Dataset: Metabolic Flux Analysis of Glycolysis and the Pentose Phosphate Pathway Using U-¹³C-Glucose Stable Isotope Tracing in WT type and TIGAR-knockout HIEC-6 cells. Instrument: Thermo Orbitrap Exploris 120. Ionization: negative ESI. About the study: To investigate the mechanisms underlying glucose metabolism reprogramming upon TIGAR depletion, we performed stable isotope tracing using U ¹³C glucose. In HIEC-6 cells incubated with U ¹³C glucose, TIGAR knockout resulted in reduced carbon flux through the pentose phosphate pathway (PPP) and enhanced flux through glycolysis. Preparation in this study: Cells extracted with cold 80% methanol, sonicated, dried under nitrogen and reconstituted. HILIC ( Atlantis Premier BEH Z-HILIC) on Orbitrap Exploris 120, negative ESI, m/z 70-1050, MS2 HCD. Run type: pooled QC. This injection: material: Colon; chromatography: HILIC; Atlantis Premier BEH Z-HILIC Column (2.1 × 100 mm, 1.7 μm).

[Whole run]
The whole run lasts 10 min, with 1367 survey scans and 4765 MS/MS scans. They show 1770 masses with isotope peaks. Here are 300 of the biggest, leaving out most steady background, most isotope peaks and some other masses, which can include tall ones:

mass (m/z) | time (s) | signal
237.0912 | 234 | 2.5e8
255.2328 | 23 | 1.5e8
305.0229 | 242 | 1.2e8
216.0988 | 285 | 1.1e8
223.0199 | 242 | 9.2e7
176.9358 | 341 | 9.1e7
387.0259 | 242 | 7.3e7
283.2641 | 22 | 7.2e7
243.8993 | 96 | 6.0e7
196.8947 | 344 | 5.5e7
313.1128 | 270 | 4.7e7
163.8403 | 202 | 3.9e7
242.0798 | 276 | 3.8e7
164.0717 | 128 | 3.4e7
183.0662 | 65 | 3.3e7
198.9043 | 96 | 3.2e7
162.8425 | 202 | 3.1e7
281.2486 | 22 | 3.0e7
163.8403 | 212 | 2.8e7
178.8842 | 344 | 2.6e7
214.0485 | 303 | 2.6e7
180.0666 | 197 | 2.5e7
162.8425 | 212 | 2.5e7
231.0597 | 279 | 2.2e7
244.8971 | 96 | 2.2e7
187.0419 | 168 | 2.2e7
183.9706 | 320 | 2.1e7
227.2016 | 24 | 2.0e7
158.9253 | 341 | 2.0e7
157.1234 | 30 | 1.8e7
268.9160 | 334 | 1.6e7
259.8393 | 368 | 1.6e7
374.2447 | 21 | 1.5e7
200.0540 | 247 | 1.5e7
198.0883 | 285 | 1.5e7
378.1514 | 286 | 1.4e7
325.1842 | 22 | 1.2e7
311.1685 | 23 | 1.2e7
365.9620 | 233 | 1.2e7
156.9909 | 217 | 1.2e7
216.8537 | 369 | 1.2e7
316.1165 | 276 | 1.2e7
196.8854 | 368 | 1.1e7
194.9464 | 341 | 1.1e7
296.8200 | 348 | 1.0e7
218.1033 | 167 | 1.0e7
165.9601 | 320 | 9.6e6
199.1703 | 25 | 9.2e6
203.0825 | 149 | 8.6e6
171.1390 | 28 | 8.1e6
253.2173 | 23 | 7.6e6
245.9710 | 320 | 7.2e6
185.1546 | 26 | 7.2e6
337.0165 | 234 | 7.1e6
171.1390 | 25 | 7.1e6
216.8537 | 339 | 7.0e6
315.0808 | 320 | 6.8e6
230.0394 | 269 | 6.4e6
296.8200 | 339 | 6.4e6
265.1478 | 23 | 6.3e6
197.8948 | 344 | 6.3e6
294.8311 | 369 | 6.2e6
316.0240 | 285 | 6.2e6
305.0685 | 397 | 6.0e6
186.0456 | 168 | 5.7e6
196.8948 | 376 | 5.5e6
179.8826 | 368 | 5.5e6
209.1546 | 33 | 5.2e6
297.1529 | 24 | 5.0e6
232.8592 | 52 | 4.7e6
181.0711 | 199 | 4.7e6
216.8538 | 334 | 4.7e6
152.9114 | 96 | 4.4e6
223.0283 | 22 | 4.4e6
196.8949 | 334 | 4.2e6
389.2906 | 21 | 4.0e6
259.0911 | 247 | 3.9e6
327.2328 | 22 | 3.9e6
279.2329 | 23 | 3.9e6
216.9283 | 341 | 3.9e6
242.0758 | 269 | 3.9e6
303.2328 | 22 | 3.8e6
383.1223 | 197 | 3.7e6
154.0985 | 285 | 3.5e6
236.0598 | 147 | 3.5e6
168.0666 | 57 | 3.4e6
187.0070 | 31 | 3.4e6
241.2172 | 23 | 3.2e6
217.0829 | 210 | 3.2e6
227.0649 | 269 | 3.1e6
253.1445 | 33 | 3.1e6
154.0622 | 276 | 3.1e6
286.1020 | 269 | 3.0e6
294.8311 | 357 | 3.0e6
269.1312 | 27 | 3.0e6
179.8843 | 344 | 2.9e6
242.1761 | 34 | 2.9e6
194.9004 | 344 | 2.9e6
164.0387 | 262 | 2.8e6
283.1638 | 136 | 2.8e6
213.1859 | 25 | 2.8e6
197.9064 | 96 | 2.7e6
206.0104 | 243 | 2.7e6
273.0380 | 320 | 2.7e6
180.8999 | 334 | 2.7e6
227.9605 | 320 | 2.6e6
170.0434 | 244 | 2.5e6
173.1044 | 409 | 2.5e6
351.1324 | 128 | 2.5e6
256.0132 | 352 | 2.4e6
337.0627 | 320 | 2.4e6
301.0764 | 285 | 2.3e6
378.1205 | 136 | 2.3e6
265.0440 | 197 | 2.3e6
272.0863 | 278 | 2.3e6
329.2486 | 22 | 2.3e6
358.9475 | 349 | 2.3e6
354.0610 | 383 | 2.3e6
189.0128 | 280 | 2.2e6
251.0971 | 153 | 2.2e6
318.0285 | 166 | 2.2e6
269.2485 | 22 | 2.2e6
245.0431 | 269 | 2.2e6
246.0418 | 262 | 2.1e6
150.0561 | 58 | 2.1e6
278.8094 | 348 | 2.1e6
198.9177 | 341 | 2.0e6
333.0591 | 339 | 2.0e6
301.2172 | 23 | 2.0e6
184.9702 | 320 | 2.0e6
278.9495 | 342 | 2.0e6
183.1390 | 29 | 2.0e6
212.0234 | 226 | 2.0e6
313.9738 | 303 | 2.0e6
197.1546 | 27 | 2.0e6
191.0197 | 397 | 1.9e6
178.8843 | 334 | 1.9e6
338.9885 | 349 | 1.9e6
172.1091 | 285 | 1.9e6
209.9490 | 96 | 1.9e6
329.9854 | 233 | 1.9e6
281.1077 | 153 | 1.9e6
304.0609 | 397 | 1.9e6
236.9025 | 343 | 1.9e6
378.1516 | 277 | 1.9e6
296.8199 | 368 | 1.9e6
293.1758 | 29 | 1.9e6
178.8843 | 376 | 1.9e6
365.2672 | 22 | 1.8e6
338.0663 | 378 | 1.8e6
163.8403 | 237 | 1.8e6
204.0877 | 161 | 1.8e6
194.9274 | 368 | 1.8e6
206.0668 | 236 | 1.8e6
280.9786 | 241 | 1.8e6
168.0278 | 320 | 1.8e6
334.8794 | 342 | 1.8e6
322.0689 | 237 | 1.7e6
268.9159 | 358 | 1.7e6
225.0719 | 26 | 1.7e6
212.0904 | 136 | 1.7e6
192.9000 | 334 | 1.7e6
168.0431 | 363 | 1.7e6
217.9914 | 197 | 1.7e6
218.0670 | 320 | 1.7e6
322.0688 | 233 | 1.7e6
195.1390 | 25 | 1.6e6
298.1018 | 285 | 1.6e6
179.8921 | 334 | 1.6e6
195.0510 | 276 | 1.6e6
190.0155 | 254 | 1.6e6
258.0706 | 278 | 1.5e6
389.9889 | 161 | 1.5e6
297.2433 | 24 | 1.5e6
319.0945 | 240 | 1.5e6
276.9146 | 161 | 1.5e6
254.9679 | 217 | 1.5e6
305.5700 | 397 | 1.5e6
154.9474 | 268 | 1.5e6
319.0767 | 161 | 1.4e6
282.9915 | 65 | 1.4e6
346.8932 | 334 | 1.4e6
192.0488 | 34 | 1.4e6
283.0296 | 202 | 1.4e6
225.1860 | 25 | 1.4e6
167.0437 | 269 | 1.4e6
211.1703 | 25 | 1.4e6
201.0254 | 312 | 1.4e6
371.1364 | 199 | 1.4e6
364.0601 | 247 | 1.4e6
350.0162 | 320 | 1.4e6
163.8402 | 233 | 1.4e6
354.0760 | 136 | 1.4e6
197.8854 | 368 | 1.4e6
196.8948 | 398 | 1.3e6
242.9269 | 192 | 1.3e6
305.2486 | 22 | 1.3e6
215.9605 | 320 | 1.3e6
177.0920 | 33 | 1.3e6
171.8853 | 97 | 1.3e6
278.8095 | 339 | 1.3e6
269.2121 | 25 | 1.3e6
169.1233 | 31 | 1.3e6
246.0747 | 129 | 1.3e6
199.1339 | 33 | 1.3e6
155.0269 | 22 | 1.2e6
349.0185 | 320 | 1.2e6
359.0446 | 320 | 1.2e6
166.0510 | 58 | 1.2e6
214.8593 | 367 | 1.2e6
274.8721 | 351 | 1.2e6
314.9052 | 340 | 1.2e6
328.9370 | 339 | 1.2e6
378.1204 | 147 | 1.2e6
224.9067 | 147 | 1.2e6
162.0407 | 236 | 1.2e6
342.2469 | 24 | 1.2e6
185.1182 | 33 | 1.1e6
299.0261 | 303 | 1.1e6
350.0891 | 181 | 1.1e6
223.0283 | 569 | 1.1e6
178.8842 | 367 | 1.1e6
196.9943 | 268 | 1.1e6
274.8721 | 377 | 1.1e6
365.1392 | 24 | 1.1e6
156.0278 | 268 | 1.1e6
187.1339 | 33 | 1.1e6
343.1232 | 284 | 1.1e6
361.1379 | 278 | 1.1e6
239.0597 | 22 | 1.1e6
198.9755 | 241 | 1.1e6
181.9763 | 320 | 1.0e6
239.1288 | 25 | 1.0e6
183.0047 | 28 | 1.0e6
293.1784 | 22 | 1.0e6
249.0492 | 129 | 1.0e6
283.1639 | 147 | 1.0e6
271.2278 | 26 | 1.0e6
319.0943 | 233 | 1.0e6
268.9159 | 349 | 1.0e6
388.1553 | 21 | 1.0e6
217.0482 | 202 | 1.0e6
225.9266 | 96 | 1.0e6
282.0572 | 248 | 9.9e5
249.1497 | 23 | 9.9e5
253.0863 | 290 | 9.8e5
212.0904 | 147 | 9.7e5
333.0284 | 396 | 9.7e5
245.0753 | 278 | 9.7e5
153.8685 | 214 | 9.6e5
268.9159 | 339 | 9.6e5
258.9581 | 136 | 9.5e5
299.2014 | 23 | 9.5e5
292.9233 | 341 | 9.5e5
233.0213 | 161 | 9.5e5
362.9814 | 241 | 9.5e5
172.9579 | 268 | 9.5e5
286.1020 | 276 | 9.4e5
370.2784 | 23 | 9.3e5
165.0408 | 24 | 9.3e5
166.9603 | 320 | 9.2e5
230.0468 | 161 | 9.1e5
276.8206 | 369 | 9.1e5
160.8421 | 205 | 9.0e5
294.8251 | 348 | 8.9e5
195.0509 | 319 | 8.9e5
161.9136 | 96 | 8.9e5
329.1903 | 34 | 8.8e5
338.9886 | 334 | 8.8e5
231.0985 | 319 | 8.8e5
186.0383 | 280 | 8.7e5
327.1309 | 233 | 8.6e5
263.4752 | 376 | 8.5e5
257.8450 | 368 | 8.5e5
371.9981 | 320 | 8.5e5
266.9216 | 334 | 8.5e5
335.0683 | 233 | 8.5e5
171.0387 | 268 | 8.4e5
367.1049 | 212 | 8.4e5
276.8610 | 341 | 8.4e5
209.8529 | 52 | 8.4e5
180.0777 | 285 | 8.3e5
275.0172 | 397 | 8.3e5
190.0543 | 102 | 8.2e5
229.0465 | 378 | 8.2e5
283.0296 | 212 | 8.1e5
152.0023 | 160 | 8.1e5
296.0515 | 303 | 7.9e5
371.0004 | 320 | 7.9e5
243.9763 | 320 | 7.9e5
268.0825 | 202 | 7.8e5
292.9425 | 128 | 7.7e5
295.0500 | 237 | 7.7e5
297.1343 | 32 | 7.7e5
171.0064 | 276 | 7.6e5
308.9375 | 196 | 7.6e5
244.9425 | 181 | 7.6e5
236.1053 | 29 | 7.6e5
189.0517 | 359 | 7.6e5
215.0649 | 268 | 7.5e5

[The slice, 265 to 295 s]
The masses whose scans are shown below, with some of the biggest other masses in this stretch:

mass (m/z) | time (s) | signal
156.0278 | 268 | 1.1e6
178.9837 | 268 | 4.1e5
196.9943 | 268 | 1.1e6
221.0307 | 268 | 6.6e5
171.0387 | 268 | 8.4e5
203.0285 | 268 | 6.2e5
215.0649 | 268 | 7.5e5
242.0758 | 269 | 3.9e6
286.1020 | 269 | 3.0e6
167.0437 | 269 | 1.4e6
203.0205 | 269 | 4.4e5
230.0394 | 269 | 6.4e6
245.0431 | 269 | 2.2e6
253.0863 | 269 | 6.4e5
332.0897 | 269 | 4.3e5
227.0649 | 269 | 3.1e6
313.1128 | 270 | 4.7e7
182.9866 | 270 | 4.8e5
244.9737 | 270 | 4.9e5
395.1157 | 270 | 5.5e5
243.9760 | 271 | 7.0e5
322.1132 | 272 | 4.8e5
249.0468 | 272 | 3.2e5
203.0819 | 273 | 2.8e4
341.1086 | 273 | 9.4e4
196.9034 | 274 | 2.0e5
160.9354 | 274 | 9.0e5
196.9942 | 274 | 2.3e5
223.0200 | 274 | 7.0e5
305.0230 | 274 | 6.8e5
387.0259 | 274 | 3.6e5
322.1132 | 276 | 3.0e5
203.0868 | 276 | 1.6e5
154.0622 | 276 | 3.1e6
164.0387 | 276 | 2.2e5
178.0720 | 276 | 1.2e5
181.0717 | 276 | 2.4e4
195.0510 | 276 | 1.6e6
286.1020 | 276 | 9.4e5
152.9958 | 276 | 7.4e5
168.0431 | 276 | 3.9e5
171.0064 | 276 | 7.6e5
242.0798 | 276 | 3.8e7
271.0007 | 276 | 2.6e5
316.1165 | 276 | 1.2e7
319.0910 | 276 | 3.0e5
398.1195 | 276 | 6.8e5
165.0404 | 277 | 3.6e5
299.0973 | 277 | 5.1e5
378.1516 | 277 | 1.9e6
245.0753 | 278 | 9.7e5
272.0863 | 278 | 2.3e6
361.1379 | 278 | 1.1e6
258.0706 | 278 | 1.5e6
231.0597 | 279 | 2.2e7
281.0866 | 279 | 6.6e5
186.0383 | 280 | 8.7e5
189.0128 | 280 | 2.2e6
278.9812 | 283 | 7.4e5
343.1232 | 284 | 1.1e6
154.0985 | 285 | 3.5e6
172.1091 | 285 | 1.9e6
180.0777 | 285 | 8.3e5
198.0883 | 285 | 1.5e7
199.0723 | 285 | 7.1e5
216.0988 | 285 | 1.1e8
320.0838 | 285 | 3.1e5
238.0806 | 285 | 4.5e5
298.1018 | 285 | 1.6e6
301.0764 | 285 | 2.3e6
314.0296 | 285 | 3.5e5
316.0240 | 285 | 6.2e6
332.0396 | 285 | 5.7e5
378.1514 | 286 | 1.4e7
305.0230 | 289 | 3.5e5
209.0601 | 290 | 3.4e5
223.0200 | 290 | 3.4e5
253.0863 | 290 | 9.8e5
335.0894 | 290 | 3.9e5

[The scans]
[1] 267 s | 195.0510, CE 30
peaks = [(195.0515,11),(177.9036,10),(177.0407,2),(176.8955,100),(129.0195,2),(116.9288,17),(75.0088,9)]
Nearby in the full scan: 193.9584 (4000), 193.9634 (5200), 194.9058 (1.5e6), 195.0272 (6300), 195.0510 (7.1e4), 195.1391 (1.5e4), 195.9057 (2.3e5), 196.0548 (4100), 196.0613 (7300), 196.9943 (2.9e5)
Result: Tentative composition C6H11O7-. The spectrum may be mixed.

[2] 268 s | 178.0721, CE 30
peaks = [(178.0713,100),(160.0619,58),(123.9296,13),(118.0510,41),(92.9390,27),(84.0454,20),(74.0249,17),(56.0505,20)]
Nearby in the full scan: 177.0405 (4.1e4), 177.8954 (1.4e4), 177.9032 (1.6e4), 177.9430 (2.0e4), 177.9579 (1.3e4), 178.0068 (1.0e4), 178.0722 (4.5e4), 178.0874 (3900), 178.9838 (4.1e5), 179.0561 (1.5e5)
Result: The ion is C6H12NO5-.
Peak formulas, by exact mass:
- 56.0505: C3H6N-
- 74.0249: C2H4NO2-
- 84.0454: C4H6NO-
- 118.0510: C4H8NO3-
- 160.0619: C6H10NO4-
- 178.0713: C6H12NO5- (precursor)

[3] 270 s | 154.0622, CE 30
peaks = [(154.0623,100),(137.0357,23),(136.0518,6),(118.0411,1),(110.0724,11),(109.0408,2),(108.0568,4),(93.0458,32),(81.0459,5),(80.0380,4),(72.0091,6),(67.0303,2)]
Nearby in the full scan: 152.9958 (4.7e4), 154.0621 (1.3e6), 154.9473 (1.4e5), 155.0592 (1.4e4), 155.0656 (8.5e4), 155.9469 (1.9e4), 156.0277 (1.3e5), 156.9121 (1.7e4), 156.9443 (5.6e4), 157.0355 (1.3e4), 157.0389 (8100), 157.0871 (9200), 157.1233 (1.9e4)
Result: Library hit: histidine; C6H9N3O2; [M-H]-; NC(Cc1c[nH]cn1)C(=O)O. Isomers are not excluded.
Peak formulas, by exact mass:
- 67.0303: C3H3N2-
- 72.0091: C2H2NO2-
- 80.0380: C4H4N2-•
- 81.0459: C4H5N2- from *Cc1c[nH]cn1
- 93.0458: C5H5N2-
- 108.0568: C5H6N3-
- 109.0408: C5H5N2O-
- 110.0724: C5H8N3-
- 118.0411: C6H4N3-
- 136.0518: C6H6N3O-
- 137.0357: C6H5N2O2-
- 154.0623: C6H8N3O2- (precursor)

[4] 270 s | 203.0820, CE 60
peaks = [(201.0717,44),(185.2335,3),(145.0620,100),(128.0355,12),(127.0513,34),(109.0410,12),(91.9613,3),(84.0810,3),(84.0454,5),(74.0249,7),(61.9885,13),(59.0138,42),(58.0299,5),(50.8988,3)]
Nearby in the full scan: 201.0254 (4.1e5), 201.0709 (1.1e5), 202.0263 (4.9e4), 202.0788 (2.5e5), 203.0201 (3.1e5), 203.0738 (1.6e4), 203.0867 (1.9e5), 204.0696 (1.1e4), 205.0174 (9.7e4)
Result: No annotation. The spectrum may be mixed.

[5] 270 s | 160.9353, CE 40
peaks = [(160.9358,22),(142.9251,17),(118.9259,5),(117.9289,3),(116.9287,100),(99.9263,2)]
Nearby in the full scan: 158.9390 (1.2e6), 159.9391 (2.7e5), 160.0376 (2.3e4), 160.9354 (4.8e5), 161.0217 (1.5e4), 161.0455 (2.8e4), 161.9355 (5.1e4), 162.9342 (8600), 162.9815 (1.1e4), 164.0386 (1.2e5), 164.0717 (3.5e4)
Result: Reads as inorganic or metal-containing ion.

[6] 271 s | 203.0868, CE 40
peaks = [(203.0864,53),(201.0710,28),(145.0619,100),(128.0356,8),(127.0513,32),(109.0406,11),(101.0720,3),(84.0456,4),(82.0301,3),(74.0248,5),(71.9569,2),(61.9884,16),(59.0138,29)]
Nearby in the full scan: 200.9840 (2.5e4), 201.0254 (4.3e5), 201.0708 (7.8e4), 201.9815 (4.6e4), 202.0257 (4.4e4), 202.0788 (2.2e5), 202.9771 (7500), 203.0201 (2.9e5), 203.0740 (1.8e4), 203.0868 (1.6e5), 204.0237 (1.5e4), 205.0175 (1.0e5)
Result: Not annotated. The spectrum may be mixed.

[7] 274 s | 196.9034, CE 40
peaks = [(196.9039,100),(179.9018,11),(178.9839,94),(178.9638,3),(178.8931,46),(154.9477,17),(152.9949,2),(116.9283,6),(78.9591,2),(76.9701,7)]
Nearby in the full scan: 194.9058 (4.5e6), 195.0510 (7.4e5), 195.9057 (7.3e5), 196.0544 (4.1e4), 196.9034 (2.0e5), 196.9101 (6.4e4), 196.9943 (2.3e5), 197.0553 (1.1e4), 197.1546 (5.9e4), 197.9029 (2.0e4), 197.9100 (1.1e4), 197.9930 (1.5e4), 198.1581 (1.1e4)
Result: Reads as inorganic or metal-containing ion. The spectrum may be mixed.

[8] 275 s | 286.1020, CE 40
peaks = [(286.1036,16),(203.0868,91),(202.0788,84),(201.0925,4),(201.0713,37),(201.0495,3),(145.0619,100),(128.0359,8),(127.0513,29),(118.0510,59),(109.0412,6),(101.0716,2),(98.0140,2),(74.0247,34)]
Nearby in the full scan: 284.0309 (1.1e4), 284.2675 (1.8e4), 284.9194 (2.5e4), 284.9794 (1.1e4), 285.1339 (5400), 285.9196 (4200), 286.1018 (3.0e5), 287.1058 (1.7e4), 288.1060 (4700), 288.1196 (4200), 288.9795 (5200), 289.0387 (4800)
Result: Likely formula C7H15N3O2 ([M+CF3COO]-, ion C9H15F3N3O4-). Another ion of the same compound would help confirm this.
Peak formulas, by exact mass:
- 74.0247: C2H4NO2-
- 118.0510: C4H8NO3-
- 127.0513: C5H7N2O2-
- 145.0619: C5H9N2O3-
- 286.1036: C9H15F3N3O4- (precursor)

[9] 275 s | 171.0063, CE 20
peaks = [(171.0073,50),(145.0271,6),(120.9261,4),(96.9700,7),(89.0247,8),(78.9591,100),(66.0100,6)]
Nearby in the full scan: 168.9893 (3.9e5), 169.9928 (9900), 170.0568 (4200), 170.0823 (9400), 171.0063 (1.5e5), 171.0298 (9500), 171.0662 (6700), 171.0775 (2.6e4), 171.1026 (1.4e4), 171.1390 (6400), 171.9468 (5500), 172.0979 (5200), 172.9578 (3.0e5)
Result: Tentative composition C3H8O6P-. This spectrum alone may not be enough to confirm it.
Peak formulas, by exact mass:
- 78.9591: O3P-
- 89.0247: C3H5O3-
- 96.9700: H2O4P-
- 171.0073: C3H8O6P- (precursor)
Chance of each structure for C3H9O6P [M-H]-:
- 0.17 Glycerol 3-phosphate, O=P(O)(O)OCC(O)CO
- 0.08 Glycerol 2-phosphate, O=P(O)(O)OC(CO)CO
- 0.06 1,1-dihydroxypropan-2-yl dihydrogen phosphate, CC(OP(=O)(O)O)C(O)O
- 0.69 other

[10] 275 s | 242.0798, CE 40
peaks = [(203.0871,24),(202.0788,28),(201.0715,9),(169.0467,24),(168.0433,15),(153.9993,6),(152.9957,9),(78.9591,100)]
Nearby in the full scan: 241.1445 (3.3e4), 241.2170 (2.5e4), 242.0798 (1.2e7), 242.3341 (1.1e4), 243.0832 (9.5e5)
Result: Tentative composition C7H17NO6P-. A better scan would help confirm this.
Peak formulas, by exact mass:
- 78.9591: O3P-
- 152.9957: C3H6O5P-
- 168.0433: C4H11NO4P-

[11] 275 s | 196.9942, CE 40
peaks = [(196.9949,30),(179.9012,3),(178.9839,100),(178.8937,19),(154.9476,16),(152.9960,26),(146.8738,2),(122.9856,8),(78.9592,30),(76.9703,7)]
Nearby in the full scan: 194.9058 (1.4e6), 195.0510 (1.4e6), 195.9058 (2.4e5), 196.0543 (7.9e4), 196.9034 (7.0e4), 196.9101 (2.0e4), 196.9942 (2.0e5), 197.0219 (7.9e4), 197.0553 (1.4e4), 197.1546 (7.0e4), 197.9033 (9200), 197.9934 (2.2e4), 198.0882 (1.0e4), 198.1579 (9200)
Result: Reads as inorganic or metal-containing ion. A better scan would help confirm this. The spectrum may be mixed.

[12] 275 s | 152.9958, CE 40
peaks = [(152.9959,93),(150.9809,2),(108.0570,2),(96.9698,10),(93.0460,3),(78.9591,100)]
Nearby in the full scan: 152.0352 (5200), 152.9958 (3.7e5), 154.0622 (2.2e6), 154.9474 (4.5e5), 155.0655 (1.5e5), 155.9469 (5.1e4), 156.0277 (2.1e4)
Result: Reads as inorganic or metal-containing ion.

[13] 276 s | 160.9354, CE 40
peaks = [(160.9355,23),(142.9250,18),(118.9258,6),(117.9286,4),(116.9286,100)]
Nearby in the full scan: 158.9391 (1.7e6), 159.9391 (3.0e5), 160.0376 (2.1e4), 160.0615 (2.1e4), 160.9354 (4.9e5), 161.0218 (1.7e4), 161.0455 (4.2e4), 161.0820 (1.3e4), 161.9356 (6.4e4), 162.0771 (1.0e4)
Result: Reads as inorganic or metal-containing ion.

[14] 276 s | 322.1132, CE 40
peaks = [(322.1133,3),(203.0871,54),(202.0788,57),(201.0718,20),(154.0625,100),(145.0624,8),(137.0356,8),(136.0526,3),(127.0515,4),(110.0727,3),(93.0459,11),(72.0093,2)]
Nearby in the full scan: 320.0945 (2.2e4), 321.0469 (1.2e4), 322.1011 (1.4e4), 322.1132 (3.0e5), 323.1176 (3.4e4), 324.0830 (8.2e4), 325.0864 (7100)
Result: Unassigned.

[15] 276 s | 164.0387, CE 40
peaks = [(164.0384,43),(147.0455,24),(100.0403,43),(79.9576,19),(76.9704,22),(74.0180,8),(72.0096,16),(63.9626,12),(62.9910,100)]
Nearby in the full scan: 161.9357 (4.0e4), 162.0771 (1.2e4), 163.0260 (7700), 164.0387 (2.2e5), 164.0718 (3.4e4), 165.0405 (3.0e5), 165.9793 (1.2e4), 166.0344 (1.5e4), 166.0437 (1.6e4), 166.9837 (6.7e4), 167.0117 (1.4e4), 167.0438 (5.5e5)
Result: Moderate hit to Methionine sulfoxide, CS(=O)CCC(N)C(=O)O; C5H11NO3S as [M-H]-. The formula is firmer than the structure.
Peak formulas, by exact mass:
- 62.9910: CH3OS-
- 72.0096: C2H2NO2-
- 76.9704: CHO2S-
- 100.0403: C4H6NO2-
- 164.0384: C5H10NO3S- (precursor)

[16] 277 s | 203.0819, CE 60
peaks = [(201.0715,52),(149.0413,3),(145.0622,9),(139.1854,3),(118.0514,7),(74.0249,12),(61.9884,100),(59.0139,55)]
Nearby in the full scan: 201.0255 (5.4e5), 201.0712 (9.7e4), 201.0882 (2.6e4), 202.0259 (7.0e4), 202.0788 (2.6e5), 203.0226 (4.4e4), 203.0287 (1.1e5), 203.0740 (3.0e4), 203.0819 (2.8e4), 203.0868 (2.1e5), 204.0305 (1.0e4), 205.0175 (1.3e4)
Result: Unknown. The spectrum may be mixed.

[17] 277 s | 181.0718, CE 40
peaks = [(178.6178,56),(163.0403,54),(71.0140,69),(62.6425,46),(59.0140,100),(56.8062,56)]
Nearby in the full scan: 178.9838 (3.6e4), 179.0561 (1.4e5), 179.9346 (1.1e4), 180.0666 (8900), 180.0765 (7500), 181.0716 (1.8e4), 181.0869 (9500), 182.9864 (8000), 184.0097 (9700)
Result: [M-H]- of C6H14O6; a weak lead is Mannitol, OCC(O)C(O)C(O)C(O)CO or something close to it. Some main peaks are unassigned, so the spectrum may be mixed.

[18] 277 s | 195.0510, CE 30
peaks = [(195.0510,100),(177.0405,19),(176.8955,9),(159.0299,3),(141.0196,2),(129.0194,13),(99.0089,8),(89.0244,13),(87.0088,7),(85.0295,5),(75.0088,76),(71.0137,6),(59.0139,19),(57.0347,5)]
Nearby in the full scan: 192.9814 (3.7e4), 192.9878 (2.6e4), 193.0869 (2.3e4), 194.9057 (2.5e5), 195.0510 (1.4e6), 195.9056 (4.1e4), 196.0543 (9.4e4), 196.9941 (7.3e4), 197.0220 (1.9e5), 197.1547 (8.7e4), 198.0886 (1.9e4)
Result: Level 3: C6H12O7 | [M-H]- | Gluconic acid or isomer | O=C(O)C(O)C(O)C(O)C(O)CO.
Peak formulas, by exact mass:
- 57.0347: C3H5O-
- 59.0139: C2H3O2-
- 71.0137: C3H3O2-
- 75.0088: C2H3O3-
- 85.0295: C4H5O2-
- 87.0088: C3H3O3-
- 89.0244: C3H5O3-
- 99.0089: C4H3O3-
- 129.0194: C5H5O4-
- 141.0196: C6H5O4-
- 159.0299: C6H7O5-
- 177.0405: C6H9O6-
- 195.0510: C6H11O7- (precursor)

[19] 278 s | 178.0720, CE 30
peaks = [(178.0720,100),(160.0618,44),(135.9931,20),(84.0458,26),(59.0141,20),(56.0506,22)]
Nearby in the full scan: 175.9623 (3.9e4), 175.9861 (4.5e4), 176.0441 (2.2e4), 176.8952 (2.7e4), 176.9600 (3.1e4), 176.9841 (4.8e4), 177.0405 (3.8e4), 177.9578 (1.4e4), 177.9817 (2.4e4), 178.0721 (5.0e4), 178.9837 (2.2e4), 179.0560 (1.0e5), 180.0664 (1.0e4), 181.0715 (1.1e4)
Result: [M-H]- of C6H13NO5; best candidate, uncertain: Tricine, O=C(O)CNC(CO)(CO)CO.
Peak formulas, by exact mass:
- 56.0506: C3H6N-
- 59.0141: C2H3O2-
- 84.0458: C4H6NO-
- 160.0618: C6H10NO4-
- 178.0720: C6H12NO5- (precursor)
Chance of each structure for C6H13NO5 [M-H]-:
- 0.51 Tricine, O=C(O)CNC(CO)(CO)CO
- 0.13 2-(2,3,4-trihydroxybutylamino)acetic acid, O=C(O)CNCC(O)C(O)CO
- 0.03 O=C(O)C[N+]([O-])(CCO)CCO (in silico)
- 0.33 other

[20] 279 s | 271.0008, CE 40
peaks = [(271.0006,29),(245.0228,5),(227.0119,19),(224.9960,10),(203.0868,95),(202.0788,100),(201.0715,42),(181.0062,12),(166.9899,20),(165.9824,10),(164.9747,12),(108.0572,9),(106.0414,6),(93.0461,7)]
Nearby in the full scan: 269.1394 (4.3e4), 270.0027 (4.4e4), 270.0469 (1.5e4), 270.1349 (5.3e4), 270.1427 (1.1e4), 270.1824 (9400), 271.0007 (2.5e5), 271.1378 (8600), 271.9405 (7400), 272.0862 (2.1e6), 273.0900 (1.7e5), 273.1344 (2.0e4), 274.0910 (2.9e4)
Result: Losses from the precursor: CO2 to 227.0119.

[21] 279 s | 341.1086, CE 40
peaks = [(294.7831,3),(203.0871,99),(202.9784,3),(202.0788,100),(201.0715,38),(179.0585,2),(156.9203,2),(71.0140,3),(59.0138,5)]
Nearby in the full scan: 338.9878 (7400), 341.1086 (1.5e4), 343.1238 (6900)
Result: Formula candidates: C15H22N2O3PS- 0.15.

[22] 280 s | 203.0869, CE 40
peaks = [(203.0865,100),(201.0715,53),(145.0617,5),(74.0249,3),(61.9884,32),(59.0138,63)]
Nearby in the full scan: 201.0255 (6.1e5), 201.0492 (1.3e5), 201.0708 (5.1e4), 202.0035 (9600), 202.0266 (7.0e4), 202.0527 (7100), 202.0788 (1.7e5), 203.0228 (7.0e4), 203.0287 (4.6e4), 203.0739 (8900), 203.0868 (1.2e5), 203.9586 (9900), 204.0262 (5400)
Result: Unknown. The spectrum may be mixed.

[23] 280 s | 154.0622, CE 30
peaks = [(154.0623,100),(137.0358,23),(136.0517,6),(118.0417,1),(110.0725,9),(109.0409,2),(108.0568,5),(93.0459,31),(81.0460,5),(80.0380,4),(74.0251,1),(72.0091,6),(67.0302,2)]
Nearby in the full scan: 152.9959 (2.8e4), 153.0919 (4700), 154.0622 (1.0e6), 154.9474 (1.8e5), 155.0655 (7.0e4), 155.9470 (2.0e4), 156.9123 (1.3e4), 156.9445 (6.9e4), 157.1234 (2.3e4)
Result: [M-H]-, C6H9N3O2, NC(Cc1c[nH]cn1)C(=O)O, histidine [level 2].
Peak formulas, by exact mass:
- 67.0302: C3H3N2-
- 72.0091: C2H2NO2-
- 80.0380: C4H4N2-•
- 81.0460: C4H5N2- from *Cc1c[nH]cn1
- 93.0459: C5H5N2-
- 108.0568: C5H6N3-
- 109.0409: C5H5N2O-
- 110.0725: C5H8N3-
- 118.0417: C6H4N3-
- 136.0517: C6H6N3O-
- 137.0358: C6H5N2O2-
- 154.0623: C6H8N3O2- (precursor)

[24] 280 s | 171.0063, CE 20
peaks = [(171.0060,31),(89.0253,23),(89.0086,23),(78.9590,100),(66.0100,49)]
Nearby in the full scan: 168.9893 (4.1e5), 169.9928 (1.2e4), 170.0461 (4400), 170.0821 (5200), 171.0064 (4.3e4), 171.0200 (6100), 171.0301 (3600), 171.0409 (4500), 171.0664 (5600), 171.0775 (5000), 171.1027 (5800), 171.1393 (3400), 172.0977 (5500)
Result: Likely formula C3H9O6P ([M-H]-, ion C3H8O6P-).
Peak formulas, by exact mass:
- 78.9590: O3P-
- 89.0253: C3H5O3-
- 171.0060: C3H8O6P- (precursor)
Chance of each structure for C3H9O6P [M-H]-:
- 0.30 Glycerol 3-phosphate, O=P(O)(O)OCC(O)CO
- 0.05 Glycerol 2-phosphate, O=P(O)(O)OC(CO)CO
- 0.04 dimethoxymethyl dihydrogen phosphate, COC(OC)OP(=O)(O)O
- 0.61 other

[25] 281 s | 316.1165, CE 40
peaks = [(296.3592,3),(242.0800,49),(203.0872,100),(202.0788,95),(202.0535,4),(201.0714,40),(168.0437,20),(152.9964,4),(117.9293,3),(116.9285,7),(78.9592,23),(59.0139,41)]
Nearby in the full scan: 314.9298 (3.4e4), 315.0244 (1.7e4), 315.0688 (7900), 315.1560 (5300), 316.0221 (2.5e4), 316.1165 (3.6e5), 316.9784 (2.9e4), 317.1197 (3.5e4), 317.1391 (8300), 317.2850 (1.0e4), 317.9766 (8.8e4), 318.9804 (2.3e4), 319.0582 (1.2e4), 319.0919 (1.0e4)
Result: The ion is C10H23NO8P-. A better scan would help confirm this. Some main peaks are unassigned, so the spectrum may be mixed.

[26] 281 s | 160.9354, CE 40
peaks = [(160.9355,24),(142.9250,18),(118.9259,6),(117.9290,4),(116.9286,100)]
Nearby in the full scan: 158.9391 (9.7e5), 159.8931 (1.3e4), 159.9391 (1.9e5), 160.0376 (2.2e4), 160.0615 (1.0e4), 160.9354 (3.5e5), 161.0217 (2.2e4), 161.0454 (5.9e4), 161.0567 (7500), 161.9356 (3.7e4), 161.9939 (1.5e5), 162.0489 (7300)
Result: Reads as inorganic or metal-containing ion.

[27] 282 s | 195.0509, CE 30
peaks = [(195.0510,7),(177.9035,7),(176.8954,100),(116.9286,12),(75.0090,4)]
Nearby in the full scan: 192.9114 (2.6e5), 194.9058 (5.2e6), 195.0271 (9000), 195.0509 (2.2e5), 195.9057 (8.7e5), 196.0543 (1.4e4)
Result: Tentative composition C6H11O7-. The spectrum may be mixed.

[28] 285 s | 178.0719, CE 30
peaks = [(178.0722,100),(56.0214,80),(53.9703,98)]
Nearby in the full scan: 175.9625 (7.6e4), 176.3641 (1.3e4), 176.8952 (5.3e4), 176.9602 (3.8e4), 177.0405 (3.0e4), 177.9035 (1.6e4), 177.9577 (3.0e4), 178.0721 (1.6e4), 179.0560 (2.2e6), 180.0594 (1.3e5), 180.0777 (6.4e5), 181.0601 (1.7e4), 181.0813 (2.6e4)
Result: The ion is C6H12NO5-. A better scan would help confirm this. The spectrum may be mixed.

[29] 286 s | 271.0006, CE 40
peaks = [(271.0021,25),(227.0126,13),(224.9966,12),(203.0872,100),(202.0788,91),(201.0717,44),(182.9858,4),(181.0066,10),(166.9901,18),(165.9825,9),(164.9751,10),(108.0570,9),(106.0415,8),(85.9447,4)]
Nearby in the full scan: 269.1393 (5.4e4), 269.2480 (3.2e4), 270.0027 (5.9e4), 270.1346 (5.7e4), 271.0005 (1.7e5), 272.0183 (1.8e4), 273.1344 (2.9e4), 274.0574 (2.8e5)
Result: Not annotated.

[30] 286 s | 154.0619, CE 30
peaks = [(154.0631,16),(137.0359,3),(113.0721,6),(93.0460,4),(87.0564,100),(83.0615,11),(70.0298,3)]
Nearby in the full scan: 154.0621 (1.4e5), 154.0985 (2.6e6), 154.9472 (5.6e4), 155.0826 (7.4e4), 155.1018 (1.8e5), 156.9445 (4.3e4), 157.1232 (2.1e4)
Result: The ion is C6H8N3O2-.
Peak formulas, by exact mass:
- 83.0615: C4H7N2-
- 87.0564: C3H7N2O-
- 93.0460: C5H5N2-
- 154.0631: C6H8N3O2- (precursor)

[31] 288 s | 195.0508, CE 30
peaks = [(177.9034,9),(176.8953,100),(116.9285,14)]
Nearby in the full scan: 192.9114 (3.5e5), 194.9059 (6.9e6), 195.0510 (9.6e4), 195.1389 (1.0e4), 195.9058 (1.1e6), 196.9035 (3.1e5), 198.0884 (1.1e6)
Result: Tentative composition C6H11O7-. The spectrum may be mixed.

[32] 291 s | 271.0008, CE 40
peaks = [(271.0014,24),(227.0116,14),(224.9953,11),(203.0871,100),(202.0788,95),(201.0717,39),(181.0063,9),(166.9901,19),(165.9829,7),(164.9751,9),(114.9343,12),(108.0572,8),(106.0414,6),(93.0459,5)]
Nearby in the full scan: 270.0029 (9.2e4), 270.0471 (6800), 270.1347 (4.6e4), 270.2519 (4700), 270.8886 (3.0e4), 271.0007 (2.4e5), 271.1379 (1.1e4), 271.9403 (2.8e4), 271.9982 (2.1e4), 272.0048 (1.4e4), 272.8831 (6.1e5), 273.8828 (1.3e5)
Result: Losses from the precursor: CO2 to 227.0116, CH2O2 to 224.9953.

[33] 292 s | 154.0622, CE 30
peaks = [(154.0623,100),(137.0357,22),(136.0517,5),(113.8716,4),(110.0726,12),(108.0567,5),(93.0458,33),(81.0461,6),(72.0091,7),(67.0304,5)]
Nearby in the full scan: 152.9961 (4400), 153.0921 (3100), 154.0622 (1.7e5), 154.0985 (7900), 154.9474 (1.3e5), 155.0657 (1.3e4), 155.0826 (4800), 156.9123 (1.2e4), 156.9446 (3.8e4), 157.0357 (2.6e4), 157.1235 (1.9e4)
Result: Neutral formula C6H9N3O2 ([M-H]-); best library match histidine, SMILES NC(Cc1c[nH]cn1)C(=O)O. Regioisomers cannot be ruled out by MS2.
Peak formulas, by exact mass:
- 67.0304: C3H3N2-
- 72.0091: C2H2NO2-
- 81.0461: C4H5N2- from *Cc1c[nH]cn1
- 93.0458: C5H5N2-
- 108.0567: C5H6N3-
- 110.0726: C5H8N3-
- 136.0517: C6H6N3O-
- 137.0357: C6H5N2O2-
- 154.0623: C6H8N3O2- (precursor)

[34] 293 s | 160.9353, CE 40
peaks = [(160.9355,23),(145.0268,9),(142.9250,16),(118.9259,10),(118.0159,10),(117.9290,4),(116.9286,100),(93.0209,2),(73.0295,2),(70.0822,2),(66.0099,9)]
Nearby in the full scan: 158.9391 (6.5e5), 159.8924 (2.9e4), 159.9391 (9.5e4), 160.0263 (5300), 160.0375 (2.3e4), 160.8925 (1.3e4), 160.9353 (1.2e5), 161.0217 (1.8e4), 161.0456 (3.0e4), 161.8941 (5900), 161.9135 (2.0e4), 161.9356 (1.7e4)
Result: Reads as inorganic or metal-containing ion.

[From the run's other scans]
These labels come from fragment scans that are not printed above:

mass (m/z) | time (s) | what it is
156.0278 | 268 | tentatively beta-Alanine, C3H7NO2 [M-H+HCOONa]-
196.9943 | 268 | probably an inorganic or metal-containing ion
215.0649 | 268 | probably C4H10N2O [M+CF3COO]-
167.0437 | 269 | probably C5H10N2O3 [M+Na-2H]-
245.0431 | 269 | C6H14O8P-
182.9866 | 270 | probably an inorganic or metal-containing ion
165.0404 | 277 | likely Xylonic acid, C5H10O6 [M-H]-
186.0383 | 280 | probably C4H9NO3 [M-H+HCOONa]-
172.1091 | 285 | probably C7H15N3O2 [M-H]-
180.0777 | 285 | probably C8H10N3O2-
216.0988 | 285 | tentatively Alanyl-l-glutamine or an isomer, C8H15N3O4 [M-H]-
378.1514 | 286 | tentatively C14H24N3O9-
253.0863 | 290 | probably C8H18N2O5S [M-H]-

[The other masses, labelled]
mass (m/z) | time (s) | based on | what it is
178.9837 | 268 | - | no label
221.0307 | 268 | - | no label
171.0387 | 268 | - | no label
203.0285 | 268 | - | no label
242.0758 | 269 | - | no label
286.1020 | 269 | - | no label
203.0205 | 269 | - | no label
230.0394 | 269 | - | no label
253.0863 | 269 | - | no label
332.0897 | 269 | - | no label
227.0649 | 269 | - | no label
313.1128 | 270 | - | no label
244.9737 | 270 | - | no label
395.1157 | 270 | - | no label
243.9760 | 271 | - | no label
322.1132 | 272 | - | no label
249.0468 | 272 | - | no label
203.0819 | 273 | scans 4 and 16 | no label
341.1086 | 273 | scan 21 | no label
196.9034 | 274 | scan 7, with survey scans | probably an isotope peak of 194.9058
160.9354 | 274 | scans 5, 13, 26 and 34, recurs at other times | probably an inorganic or metal-containing ion (perhaps background, or a peak's tail)
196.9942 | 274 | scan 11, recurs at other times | probably an inorganic or metal-containing ion (perhaps background, or a peak's tail)
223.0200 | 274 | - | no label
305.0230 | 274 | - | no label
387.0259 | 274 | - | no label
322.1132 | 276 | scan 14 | no label
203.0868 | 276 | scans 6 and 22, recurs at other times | no label (perhaps background, or a peak's tail)
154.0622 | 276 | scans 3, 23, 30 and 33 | putatively histidine, C6H9N3O2 [M-H]-
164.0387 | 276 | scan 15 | tentatively Methionine sulfoxide or an isomer, C5H11NO3S [M-H]-
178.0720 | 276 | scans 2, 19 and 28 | tentatively Tricine, C6H13NO5 [M-H]-, usually a lab contaminant
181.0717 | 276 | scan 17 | tentatively Mannitol or an isomer, C6H14O6 [M-H]- (the spectrum may be mixed)
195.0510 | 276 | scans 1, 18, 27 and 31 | tentatively Gluconic acid or an isomer, C6H12O7 [M-H]-
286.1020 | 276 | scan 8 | probably C7H15N3O2 [M+CF3COO]-
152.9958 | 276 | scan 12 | probably an inorganic or metal-containing ion
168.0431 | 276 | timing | probably an in-source fragment of the molecule that gives 242.0798 (tentatively C7H17NO6P-)
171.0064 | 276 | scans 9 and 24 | probably C3H9O6P [M-H]-
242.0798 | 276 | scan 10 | tentatively C7H17NO6P-
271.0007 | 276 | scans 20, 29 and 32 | no label
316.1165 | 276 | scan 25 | probably C10H23NO8P- (the spectrum may be mixed)
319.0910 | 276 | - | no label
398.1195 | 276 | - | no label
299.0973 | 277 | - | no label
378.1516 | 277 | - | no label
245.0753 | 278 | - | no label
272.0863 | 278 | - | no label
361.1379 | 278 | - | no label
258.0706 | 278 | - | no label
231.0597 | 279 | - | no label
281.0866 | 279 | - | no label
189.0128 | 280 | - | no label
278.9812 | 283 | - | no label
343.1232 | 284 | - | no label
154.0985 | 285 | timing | probably [M-H-H2O]- of the molecule that gives 172.1091 (C7H15N3O2)
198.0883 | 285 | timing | probably [M-H-H2O]- of the molecule that gives 216.0988 (tentatively Alanyl-l-glutamine or an isomer)
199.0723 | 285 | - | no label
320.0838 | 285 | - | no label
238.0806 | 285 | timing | probably [M+Na-2H]- of the molecule that gives 216.0988 (tentatively Alanyl-l-glutamine or an isomer)
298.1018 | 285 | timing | probably [M-H+CH3COONa]- of the molecule that gives 216.0988 (tentatively Alanyl-l-glutamine or an isomer)
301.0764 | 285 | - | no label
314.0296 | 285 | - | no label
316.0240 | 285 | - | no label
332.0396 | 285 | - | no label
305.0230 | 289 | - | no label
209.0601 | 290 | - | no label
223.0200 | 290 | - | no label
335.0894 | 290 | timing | probably [M-H+CH3COONa]- of the molecule that gives 253.0863 (C8H18N2O5S)

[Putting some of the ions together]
- At 285 s, 4 masses probably come from one molecule, tentatively Alanyl-l-glutamine or an isomer (C8H15N3O4): 216.0988 [M-H]-, 238.0806 [M+Na-2H]-, 298.1018 [M-H+CH3COONa]- and 198.0883 [M-H-H2O]-.
- At 285 s, 2 masses probably come from one molecule, C7H15N3O2: 172.1091 [M-H]- and 154.0985 [M-H-H2O]-.
- At 290 s, 2 masses probably come from one molecule, C8H18N2O5S: 253.0863 [M-H]- and 335.0894 [M-H+CH3COONa]-.